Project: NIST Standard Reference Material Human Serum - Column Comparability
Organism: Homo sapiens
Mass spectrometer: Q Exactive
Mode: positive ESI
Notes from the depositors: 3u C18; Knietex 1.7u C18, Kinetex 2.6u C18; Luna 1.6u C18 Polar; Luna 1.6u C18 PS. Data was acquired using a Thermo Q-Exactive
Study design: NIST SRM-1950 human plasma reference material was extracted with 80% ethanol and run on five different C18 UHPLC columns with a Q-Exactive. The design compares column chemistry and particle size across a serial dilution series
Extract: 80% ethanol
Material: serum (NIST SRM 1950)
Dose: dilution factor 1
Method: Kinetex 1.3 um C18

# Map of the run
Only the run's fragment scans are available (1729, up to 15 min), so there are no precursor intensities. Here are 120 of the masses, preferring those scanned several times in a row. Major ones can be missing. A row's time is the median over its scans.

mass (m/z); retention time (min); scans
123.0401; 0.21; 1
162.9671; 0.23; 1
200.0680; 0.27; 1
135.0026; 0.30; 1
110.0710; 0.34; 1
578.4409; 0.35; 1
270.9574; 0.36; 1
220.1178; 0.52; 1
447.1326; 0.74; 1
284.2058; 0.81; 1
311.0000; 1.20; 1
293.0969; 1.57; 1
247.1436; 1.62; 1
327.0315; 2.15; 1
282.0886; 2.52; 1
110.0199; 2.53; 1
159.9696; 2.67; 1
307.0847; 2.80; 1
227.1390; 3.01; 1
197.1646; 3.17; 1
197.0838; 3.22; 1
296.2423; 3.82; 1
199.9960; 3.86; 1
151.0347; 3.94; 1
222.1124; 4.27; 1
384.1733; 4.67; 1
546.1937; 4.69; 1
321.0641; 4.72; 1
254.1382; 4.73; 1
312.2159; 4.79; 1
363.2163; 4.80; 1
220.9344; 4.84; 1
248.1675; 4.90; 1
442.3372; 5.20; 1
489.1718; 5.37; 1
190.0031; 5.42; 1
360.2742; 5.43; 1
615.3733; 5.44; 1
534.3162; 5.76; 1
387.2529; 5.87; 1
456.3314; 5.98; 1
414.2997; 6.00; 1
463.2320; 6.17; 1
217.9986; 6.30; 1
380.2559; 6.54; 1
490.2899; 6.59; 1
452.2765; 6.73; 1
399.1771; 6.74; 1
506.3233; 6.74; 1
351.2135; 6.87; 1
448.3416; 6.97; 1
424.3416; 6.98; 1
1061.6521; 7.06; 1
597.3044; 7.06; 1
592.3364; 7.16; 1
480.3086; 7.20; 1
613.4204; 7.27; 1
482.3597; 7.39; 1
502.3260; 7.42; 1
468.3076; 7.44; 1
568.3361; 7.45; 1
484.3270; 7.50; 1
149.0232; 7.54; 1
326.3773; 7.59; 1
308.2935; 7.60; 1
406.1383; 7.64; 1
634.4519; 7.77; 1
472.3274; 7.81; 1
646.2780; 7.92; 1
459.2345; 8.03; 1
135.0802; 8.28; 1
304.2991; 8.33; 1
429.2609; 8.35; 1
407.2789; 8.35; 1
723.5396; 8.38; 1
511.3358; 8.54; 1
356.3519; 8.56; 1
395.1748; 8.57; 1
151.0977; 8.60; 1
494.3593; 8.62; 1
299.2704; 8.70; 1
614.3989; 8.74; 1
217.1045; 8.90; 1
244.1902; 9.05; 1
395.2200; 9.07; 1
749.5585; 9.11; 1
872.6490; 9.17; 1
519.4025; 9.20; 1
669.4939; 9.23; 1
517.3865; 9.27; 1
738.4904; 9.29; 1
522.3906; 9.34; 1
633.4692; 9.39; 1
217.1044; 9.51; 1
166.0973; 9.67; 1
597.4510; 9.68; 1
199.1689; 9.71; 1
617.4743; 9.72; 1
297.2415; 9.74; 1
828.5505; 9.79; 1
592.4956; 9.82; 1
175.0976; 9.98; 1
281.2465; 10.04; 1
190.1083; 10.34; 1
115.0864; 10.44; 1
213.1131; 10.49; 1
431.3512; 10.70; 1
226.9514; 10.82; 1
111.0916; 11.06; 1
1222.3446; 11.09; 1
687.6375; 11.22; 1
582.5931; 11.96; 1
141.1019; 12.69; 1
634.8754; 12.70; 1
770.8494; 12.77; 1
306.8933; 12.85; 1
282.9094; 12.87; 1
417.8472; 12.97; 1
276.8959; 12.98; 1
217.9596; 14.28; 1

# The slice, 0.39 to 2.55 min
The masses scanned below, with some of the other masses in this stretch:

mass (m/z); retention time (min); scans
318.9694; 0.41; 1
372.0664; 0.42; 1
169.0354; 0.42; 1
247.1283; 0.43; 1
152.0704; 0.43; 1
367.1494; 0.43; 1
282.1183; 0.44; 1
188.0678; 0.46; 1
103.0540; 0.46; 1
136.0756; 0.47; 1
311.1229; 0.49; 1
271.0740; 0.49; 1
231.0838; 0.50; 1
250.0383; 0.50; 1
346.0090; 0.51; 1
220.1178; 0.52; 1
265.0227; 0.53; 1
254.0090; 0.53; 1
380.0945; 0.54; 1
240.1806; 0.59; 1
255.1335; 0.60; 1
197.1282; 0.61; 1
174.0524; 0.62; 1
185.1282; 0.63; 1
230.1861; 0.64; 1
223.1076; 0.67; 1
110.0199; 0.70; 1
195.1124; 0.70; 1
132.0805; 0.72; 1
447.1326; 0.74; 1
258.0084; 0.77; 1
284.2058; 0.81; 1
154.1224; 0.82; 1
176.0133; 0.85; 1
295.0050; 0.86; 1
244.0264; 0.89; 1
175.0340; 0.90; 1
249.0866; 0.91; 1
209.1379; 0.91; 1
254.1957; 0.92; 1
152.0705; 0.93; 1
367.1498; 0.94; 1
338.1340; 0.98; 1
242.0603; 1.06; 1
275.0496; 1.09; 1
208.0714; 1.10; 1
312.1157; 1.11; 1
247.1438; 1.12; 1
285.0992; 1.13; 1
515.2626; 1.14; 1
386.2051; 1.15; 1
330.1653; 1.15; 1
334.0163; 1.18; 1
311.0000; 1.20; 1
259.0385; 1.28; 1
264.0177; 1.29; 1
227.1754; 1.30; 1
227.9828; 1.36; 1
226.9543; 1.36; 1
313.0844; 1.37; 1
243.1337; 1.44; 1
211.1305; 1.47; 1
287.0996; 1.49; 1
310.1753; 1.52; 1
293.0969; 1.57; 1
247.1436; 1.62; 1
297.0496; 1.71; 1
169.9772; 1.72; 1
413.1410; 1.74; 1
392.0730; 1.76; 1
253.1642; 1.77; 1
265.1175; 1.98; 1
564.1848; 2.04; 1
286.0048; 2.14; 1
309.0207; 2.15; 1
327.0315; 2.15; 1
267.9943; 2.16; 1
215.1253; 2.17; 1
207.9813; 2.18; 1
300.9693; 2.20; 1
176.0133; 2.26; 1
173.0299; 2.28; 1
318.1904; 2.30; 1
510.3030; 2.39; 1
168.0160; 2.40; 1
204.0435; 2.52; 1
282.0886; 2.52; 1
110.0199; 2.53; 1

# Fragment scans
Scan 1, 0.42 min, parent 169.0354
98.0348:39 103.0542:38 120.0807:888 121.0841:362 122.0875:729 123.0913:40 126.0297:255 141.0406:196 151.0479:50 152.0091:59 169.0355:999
Composition C5H5N4O3+; not identified further. A better scan would help confirm this. Some main peaks are unassigned, so the spectrum may be mixed.

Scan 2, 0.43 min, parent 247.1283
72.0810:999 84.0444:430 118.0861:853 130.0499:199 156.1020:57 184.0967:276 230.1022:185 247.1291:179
[M+H]+ of C10H18N2O5, probably gamma-glutamylvaline, CC(C)C(NC(=O)CCC(N)C(=O)O)C(=O)O. Likely class: Carboxylic acids and derivatives.
Peak assignments:
  72.0810 = C4H10N+ valine immonium
  84.0444 = C4H6NO+
  118.0861 = C5H12NO2+ from *NC(C(=O)O)C(C)C
  130.0499 = C5H8NO3+ from *C(=O)CCC(N)C(=O)O
  156.1020 = C8H14NO2+
  184.0967 = C9H14NO3+
  230.1022 = C10H16NO5+
  247.1291 = C10H19N2O5+ (precursor)
Structure candidates for C10H18N2O5 [M+H]+, most likely first:
  gamma-glutamylvaline, CC(C)C(NC(=O)CCC(N)C(=O)O)C(=O)O (71%)
  2-amino-5-[[(1S)-1-carboxybutyl]amino]-5-oxopentanoic acid, CCCC(NC(=O)CCC(N)C(=O)O)C(=O)O (4%)
  not listed (25%)

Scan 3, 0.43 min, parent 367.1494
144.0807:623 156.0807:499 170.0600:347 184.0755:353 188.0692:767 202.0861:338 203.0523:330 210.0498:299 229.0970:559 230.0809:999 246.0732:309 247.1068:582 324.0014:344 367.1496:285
By mass alone: 156.0807 C11H10N+, 144.0807 C10H10N+.

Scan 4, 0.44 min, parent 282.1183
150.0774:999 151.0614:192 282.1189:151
Tentative composition C11H16N5O4+. Likely class: Purine nucleosides.
Peak assignments:
  150.0774 = C6H8N5+
  151.0614 = C6H7N4O+
  282.1189 = C11H16N5O4+ (precursor)

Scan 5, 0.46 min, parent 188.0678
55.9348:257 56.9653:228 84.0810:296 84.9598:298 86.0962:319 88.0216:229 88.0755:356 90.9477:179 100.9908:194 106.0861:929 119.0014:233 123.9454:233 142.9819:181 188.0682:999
Composition C9H11NNaO2+; not identified further. Another ion of the same compound would help confirm this.

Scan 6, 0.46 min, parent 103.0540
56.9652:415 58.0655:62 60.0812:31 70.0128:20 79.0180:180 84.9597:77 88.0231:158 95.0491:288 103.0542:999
Tentative composition C8H7+. May be an in-source fragment. Some main peaks are unassigned, so the spectrum may be mixed.

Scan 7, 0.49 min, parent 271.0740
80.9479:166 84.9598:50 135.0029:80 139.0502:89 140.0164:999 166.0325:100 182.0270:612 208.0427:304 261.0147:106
[M+H]+ of C11H14N2O4S, probably 3-(Cystein-S-yl)paracetamol, CC(=O)Nc1ccc(O)c(SCC(N)C(=O)O)c1. Likely class: Carboxylic acids and derivatives.
Peak assignments:
  139.0502 = C6H7N2O2+
  140.0164 = C6H6NOS+
  166.0325 = C8H8NOS+
  182.0270 = C8H8NO2S+ from *Sc1cc(NC(C)=O)ccc1O
  208.0427 = C10H10NO2S+
Structure candidates for C11H14N2O4S [M+H]+, most likely first:
  3-(Cystein-S-yl)paracetamol, CC(=O)Nc1ccc(O)c(SCC(N)C(=O)O)c1 (74%)
  not listed (26%)

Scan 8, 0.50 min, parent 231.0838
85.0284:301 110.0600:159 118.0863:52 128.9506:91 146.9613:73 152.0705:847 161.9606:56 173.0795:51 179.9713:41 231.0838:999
Tentative composition C8H16NaO6+.

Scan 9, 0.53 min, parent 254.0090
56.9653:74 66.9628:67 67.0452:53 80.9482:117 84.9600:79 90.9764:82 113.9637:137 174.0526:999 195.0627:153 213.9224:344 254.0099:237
[M+Na]+ of C8H9NO5S, probably Paracetamol sulfate, CC(=O)Nc1ccc(OS(=O)(=O)O)cc1. Likely class: Organic sulfuric acids and derivatives. Another ion of the same compound would help confirm this.
Peak assignments:
  113.9637 = C3NO2S+
  174.0526 = C8H9NNaO2+
  254.0099 = C8H9NNaO5S+ (precursor)

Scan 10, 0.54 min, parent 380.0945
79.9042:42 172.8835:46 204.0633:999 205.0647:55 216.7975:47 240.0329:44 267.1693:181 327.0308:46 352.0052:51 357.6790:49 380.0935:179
Formula candidates: C15H19NNaO9+, score 0.23. Neutral losses: C6H8O6 to 204.0633.

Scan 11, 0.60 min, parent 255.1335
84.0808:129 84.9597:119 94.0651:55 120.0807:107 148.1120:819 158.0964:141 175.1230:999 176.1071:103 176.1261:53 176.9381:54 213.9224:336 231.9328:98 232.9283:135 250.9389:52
[M+H]+ of C12H18N2O4; best candidate, uncertain: pyrraline, NC(CCCCn1c(C=O)ccc1CO)C(=O)O.
Peak assignments:
  84.0808 = C5H10N+
  94.0651 = C6H8N+
  120.0807 = C8H10N+
  148.1120 = C10H14N+
  158.0964 = C11H12N+
  175.1230 = C11H15N2+
  176.1071 = C11H14NO+
Structure candidates for C12H18N2O4 [M+H]+, most likely first:
  pyrraline, NC(CCCCn1c(C=O)ccc1CO)C(=O)O (67%)
  not listed (33%)

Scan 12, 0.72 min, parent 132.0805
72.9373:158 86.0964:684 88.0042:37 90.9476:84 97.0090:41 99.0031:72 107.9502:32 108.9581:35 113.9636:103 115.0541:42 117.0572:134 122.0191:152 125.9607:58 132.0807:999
Tentative composition C9H10N+.

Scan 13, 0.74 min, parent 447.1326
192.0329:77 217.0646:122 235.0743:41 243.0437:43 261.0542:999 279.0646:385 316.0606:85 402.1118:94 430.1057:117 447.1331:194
Formula candidates: C20H23N4O6S+, score 0.89. If C20H23N4O6S+: peaks explained: 430.1057 C20H20N3O6S+, 402.1118 C19H20N3O5S+, 192.0329 C6H10NO4S+. Neutral losses: NH3 to 430.1057.

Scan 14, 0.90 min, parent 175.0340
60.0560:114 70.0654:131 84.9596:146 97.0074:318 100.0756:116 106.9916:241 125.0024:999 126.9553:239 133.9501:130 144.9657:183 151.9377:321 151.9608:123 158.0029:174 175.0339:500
Unknown.

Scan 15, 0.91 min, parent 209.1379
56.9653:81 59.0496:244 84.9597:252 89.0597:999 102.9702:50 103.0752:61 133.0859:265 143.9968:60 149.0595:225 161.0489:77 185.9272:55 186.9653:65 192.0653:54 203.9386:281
Likely formula C9H20O5 ([M+H]+, ion C9H21O5+). Likely class: Organooxygen compounds. A better scan would help confirm this.
Peak assignments:
  59.0496 = C3H7O+
  89.0597 = C4H9O2+
  103.0752 = C5H11O2+
  133.0859 = C6H13O3+
Structure candidates for C9H20O5 [M+H]+, most likely first:
  2-[2-[2-(2-hydroxyethoxy)ethoxy]ethoxy]propan-1-ol, CC(CO)OCCOCCOCCO (in silico) (14%)
  COCCOCCOCCOCCO (6%)
  not listed (80%)

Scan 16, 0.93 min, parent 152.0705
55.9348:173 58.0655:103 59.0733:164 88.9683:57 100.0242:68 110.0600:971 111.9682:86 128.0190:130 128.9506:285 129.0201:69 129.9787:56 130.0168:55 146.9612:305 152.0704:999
[M+H]+ of C8H9NO2; best candidate, uncertain: Acetaminophen, CC(=O)Nc1ccc(O)cc1.

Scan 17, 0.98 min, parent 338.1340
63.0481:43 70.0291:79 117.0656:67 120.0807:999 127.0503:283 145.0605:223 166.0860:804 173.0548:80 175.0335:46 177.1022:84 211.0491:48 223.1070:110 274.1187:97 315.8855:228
Tentatively Asp-Gly-Phe, NC(CC(=O)O)C(=O)NCC(=O)NC(Cc1ccccc1)C(=O)O or a related isomer (C15H19N3O6, [M+H]+).
Peak assignments:
  70.0291 = C3H4NO+
  117.0656 = C4H9N2O2+
  120.0807 = C8H10N+
  127.0503 = C5H7N2O2+
  145.0605 = C5H9N2O3+
  166.0860 = C9H12NO2+
  173.0548 = C6H9N2O4+
  177.1022 = C10H13N2O+
  223.1070 = C11H15N2O3+
  274.1187 = C14H16N3O3+

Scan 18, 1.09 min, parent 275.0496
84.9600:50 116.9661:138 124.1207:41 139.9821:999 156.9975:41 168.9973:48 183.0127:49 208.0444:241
Formula candidates: C9H11N2O8+, score 0.14.

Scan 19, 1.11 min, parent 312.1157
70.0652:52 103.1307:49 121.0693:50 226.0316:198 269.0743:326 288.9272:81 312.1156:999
[M+H]+ of C17H17N3OS; best candidate, uncertain: 6-piperazin-1-ylbenzo[b][1,4]benzothiazepin-2-ol, Oc1ccc2c(c1)Sc1ccccc1C(N1CCNCC1)=N2. Likely class: Benzothiazepines. A better scan would help confirm this.
Peak assignments:
  70.0652 = C4H8N+
  226.0316 = C13H8NOS+
  269.0743 = C15H13N2OS+
  312.1156 = C17H18N3OS+ (precursor)
Structure candidates for C17H17N3OS [M+H]+, most likely first:
  6-piperazin-1-ylbenzo[b][1,4]benzothiazepin-2-ol, Oc1ccc2c(c1)Sc1ccccc1C(N1CCNCC1)=N2 (55%)
  6-piperazin-1-ylbenzo[b][1,4]benzothiazepin-9-ol, Oc1ccc2c(c1)Sc1ccccc1N=C2N1CCNCC1 (4%)
  not listed (41%)

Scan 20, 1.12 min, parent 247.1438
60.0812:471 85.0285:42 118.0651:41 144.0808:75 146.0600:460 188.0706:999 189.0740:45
Level 2: Hypaphorine | C14H18N2O2 | [M+H]+ | C[N+](C)(C)C(Cc1c[nH]c2ccccc12)C(=O)[O-]. Class: Organic acids and derivatives / Carboxylic acids and derivatives.
Peak assignments:
  60.0812 = C3H10N+ protonated trimethylamine
  118.0651 = C8H8N+ from *c1c[nH]c2ccccc12
  144.0808 = C10H10N+
  146.0600 = C9H8NO+
  188.0706 = C11H10NO2+

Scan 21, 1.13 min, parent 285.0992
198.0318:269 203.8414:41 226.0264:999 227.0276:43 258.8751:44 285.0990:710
Appears at about the same time as scan 20, and the two masses fit one molecule, C14H18N2O2, as [M+H]+ there and [M+K]+ here. Going by this scan only: Tentative composition C13H18ClN2O3+. A better scan would help confirm this.
Peak assignments:
  198.0318 = C9H9ClNO2+
  226.0264 = C10H9ClNO3+
  285.0990 = C13H18ClN2O3+ (precursor)
Structure candidates for C13H17ClN2O3 [M+H]+, most likely first:
  CC(C)NC(C(N)=O)c1cc(Cl)c2c(c1)OCCO2 (14%)
  not listed (86%)

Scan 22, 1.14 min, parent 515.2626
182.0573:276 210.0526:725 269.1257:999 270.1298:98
Appears at about the same time as scan 20, and the two masses fit one molecule, C14H18N2O2, as [M+H]+ there and [2M+Na]+ here. The ion is then C28H36N4NaO4+.
Peak assignments:
  182.0573 = C10H9NNaO+
  210.0526 = C11H9NNaO2+
  269.1257 = C14H18N2NaO2+

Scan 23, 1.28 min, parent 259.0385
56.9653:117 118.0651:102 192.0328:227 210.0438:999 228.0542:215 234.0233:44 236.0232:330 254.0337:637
Likely metal adduct ion.

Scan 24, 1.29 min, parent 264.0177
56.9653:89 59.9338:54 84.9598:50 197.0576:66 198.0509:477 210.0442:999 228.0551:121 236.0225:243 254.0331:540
Reads as calcium adduct ion (CaC10H10NO5+). A better scan would help confirm this.

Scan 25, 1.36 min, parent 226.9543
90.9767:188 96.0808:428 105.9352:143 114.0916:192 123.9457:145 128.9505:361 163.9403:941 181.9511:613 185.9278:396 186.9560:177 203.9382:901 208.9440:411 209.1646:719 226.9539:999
Likely salt cluster ion.

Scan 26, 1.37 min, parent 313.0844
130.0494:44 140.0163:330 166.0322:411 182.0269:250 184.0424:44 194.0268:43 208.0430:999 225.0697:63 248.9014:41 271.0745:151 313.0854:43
[M+H]+ of C13H16N2O5S, probably Acetaminophen mercapturate, CC(=O)Nc1ccc(O)c(SCC(NC(C)=O)C(=O)O)c1. Likely class: Carboxylic acids and derivatives.
Peak assignments:
  130.0494 = C5H8NO3+ from *CC(NC(C)=O)C(=O)O
  140.0163 = C6H6NOS+
  166.0322 = C8H8NOS+
  182.0269 = C8H8NO2S+ from *Sc1cc(NC(C)=O)ccc1O
  184.0424 = C8H10NO2S+ from *Sc1cc(NC(C)=O)ccc1O
  194.0268 = C9H8NO2S+
  208.0430 = C10H10NO2S+
  225.0697 = C10H13N2O2S+
  271.0745 = C11H15N2O4S+
  313.0854 = C13H17N2O5S+ (precursor)
Structure candidates for C13H16N2O5S [M+H]+, most likely first:
  Acetaminophen mercapturate, CC(=O)Nc1ccc(O)c(SCC(NC(C)=O)C(=O)O)c1 (75%)
  not listed (25%)

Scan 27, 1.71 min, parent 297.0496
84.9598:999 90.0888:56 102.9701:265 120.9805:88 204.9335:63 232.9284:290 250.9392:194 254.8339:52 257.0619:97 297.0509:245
Likely inorganic or metal-containing ion.

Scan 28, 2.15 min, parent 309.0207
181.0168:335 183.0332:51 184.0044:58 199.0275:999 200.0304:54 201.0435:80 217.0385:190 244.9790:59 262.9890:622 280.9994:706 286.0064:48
Reads as calcium adduct ion (CaC11H13N2O4S+).

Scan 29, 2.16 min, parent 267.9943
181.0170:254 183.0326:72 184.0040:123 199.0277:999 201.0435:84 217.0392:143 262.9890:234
Likely metal adduct ion.

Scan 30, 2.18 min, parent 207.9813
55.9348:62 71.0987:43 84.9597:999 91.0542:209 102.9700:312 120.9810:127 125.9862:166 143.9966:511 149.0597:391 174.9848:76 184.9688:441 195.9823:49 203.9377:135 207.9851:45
Likely inorganic or metal-containing ion.

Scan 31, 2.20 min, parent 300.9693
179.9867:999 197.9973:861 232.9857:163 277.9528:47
Formula candidates: C8H5N4O5S2+, score 0.16.

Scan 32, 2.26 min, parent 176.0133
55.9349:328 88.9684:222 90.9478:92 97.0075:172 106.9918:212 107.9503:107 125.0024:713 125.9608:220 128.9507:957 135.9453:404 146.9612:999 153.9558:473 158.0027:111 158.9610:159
Neutral losses: H2O to 158.0027, C5H8 to 107.9503.

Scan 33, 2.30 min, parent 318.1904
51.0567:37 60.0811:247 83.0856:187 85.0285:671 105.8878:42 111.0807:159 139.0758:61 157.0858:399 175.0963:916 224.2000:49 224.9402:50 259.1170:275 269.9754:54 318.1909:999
Probably CAR 8:1;O2, C15H27NO6, as [M+H]+.
Peak assignments:
  60.0811 = C3H10N+
  83.0856 = C6H11+
  85.0285 = C4H5O2+
  111.0807 = C7H11O+
  139.0758 = C8H11O2+
  157.0858 = C8H13O3+
  175.0963 = C8H15O4+
  259.1170 = C12H19O6+
  318.1909 = C15H28NO6+ (precursor)

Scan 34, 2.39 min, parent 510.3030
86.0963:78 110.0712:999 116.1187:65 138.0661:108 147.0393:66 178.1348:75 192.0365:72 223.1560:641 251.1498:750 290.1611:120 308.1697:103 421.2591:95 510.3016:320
Tentatively CC(C)CC(NC(=O)CNC(=O)C(CC(C)C)NC(=O)C(N)Cc1cnc[nH]1)C(=O)NC(C)C(=O)O or a related isomer (C23H39N7O6, [M+H]+). Likely class: Polypeptides.
Peak assignments:
  86.0963 = C5H12N+
  110.0712 = C5H8N3+
  116.1187 = C5H14N3+
  138.0661 = C6H8N3O+
  147.0393 = C4H7N2O4+
  223.1560 = C11H19N4O+
  290.1611 = C14H20N5O2+
  510.3016 = C23H40N7O6+ (precursor)
Structure candidates for C23H39N7O6 [M+H]+, most likely first:
  CC(C)CC(NC(=O)CNC(=O)C(CC(C)C)NC(=O)C(N)Cc1cnc[nH]1)C(=O)NC(C)C(=O)O (16%)
  CCC(C)C(NC(=O)C(N)Cc1cnc[nH]1)C(=O)NCC(=O)NC(CC(C)C)C(=O)NC(C)C(=O)O (in silico) (3%)
  not listed (81%)

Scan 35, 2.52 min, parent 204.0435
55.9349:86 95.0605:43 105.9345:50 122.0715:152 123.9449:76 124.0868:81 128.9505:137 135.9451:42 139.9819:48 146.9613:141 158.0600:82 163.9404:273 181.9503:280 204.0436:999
Likely inorganic or metal-containing ion.

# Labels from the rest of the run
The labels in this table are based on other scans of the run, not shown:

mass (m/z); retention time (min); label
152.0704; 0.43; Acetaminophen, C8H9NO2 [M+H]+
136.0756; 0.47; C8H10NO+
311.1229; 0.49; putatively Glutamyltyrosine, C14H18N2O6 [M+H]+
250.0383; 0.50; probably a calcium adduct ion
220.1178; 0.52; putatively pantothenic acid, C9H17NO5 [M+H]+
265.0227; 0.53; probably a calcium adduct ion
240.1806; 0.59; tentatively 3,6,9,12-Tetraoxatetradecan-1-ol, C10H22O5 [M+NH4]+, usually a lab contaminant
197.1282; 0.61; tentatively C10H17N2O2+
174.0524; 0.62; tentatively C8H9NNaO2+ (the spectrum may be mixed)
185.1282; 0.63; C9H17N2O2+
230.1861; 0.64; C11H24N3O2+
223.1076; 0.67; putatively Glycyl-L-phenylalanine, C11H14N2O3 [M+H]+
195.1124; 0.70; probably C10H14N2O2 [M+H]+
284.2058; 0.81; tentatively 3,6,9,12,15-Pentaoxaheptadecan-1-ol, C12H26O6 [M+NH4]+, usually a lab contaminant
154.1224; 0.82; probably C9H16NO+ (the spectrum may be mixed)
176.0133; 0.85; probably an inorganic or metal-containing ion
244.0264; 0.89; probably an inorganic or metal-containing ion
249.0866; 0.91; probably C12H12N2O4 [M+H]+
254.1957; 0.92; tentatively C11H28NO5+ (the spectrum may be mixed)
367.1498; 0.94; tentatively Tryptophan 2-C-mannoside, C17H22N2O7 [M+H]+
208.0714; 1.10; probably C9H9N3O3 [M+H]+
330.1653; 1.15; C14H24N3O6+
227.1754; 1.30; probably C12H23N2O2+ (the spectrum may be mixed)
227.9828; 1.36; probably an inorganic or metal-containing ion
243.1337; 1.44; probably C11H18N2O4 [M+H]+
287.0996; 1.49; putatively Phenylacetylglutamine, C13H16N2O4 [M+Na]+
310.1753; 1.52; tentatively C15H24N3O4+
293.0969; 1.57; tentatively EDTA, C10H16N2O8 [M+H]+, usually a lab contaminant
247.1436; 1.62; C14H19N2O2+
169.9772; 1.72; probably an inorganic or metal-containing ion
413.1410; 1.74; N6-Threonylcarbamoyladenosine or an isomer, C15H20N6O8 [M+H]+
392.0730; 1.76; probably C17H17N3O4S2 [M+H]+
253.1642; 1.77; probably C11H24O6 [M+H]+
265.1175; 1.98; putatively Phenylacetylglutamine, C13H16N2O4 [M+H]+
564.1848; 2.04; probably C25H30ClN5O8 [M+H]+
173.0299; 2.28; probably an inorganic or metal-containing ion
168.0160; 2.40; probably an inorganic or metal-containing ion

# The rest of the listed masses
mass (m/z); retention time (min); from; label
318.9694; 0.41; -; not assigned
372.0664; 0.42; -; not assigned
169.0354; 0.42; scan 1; probably C5H5N4O3+ (the spectrum may be mixed)
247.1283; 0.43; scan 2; likely gamma-glutamylvaline, C10H18N2O5 [M+H]+
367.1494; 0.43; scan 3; not assigned
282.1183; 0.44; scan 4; tentatively C11H16N5O4+
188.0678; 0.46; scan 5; probably C9H11NNaO2+
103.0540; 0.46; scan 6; tentatively C8H7+ (the spectrum may be mixed)
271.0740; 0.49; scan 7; likely 3-(Cystein-S-yl)paracetamol, C11H14N2O4S [M+H]+
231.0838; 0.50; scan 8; tentatively C8H16NaO6+
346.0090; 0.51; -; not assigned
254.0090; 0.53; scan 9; likely Paracetamol sulfate, C8H9NO5S [M+Na]+
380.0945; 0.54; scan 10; not assigned
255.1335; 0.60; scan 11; tentatively pyrraline, C12H18N2O4 [M+H]+
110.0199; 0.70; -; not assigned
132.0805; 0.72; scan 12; tentatively C9H10N+
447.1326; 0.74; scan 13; not assigned
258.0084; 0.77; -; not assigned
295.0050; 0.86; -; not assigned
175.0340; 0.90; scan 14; not assigned
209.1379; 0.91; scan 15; probably C9H20O5 [M+H]+
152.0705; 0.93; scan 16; tentatively Acetaminophen, C8H9NO2 [M+H]+
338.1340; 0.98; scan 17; tentatively Asp-Gly-Phe or an isomer, C15H19N3O6 [M+H]+
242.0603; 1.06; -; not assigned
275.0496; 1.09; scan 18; not assigned
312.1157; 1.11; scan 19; tentatively 6-piperazin-1-ylbenzo[b][1,4]benzothiazepin-2-ol, C17H17N3OS [M+H]+
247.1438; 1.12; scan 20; putatively Hypaphorine, C14H18N2O2 [M+H]+
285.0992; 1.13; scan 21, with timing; tentatively C13H18ClN2O3+, though it may just be [M+K]+ of the molecule that gives 247.1438 (putatively Hypaphorine)
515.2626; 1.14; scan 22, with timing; probably [2M+Na]+ of the molecule that gives 247.1438 (putatively Hypaphorine)
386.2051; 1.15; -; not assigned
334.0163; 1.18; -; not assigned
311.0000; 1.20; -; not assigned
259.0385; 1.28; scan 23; probably a metal adduct ion
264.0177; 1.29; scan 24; probably a calcium adduct ion
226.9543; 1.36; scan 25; probably a salt cluster ion
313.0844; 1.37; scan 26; likely Acetaminophen mercapturate, C13H16N2O5S [M+H]+
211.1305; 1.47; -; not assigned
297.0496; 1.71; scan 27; probably an inorganic or metal-containing ion
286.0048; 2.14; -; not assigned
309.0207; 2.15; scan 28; probably a calcium adduct ion
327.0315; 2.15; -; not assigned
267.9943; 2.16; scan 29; probably a metal adduct ion
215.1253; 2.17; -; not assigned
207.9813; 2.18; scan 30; probably an inorganic or metal-containing ion
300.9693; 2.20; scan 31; not assigned
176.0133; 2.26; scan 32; not assigned
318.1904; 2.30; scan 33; likely CAR 8:1;O2, C15H27NO6 [M+H]+
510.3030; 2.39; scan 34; tentatively CC(C)CC(NC(=O)CNC(=O)C(CC(C)C)NC(=O)C(N)Cc1cnc[nH]1)C(=O)NC(C)C(=O)O or an isomer, C23H39N7O6 [M+H]+
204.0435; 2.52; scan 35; probably an inorganic or metal-containing ion
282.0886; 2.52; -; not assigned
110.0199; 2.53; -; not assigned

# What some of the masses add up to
- At 1.12 min, 2 masses probably come from one molecule, putatively Hypaphorine (C14H18N2O2): 247.1438 [M+H]+ and 515.2626 [2M+Na]+.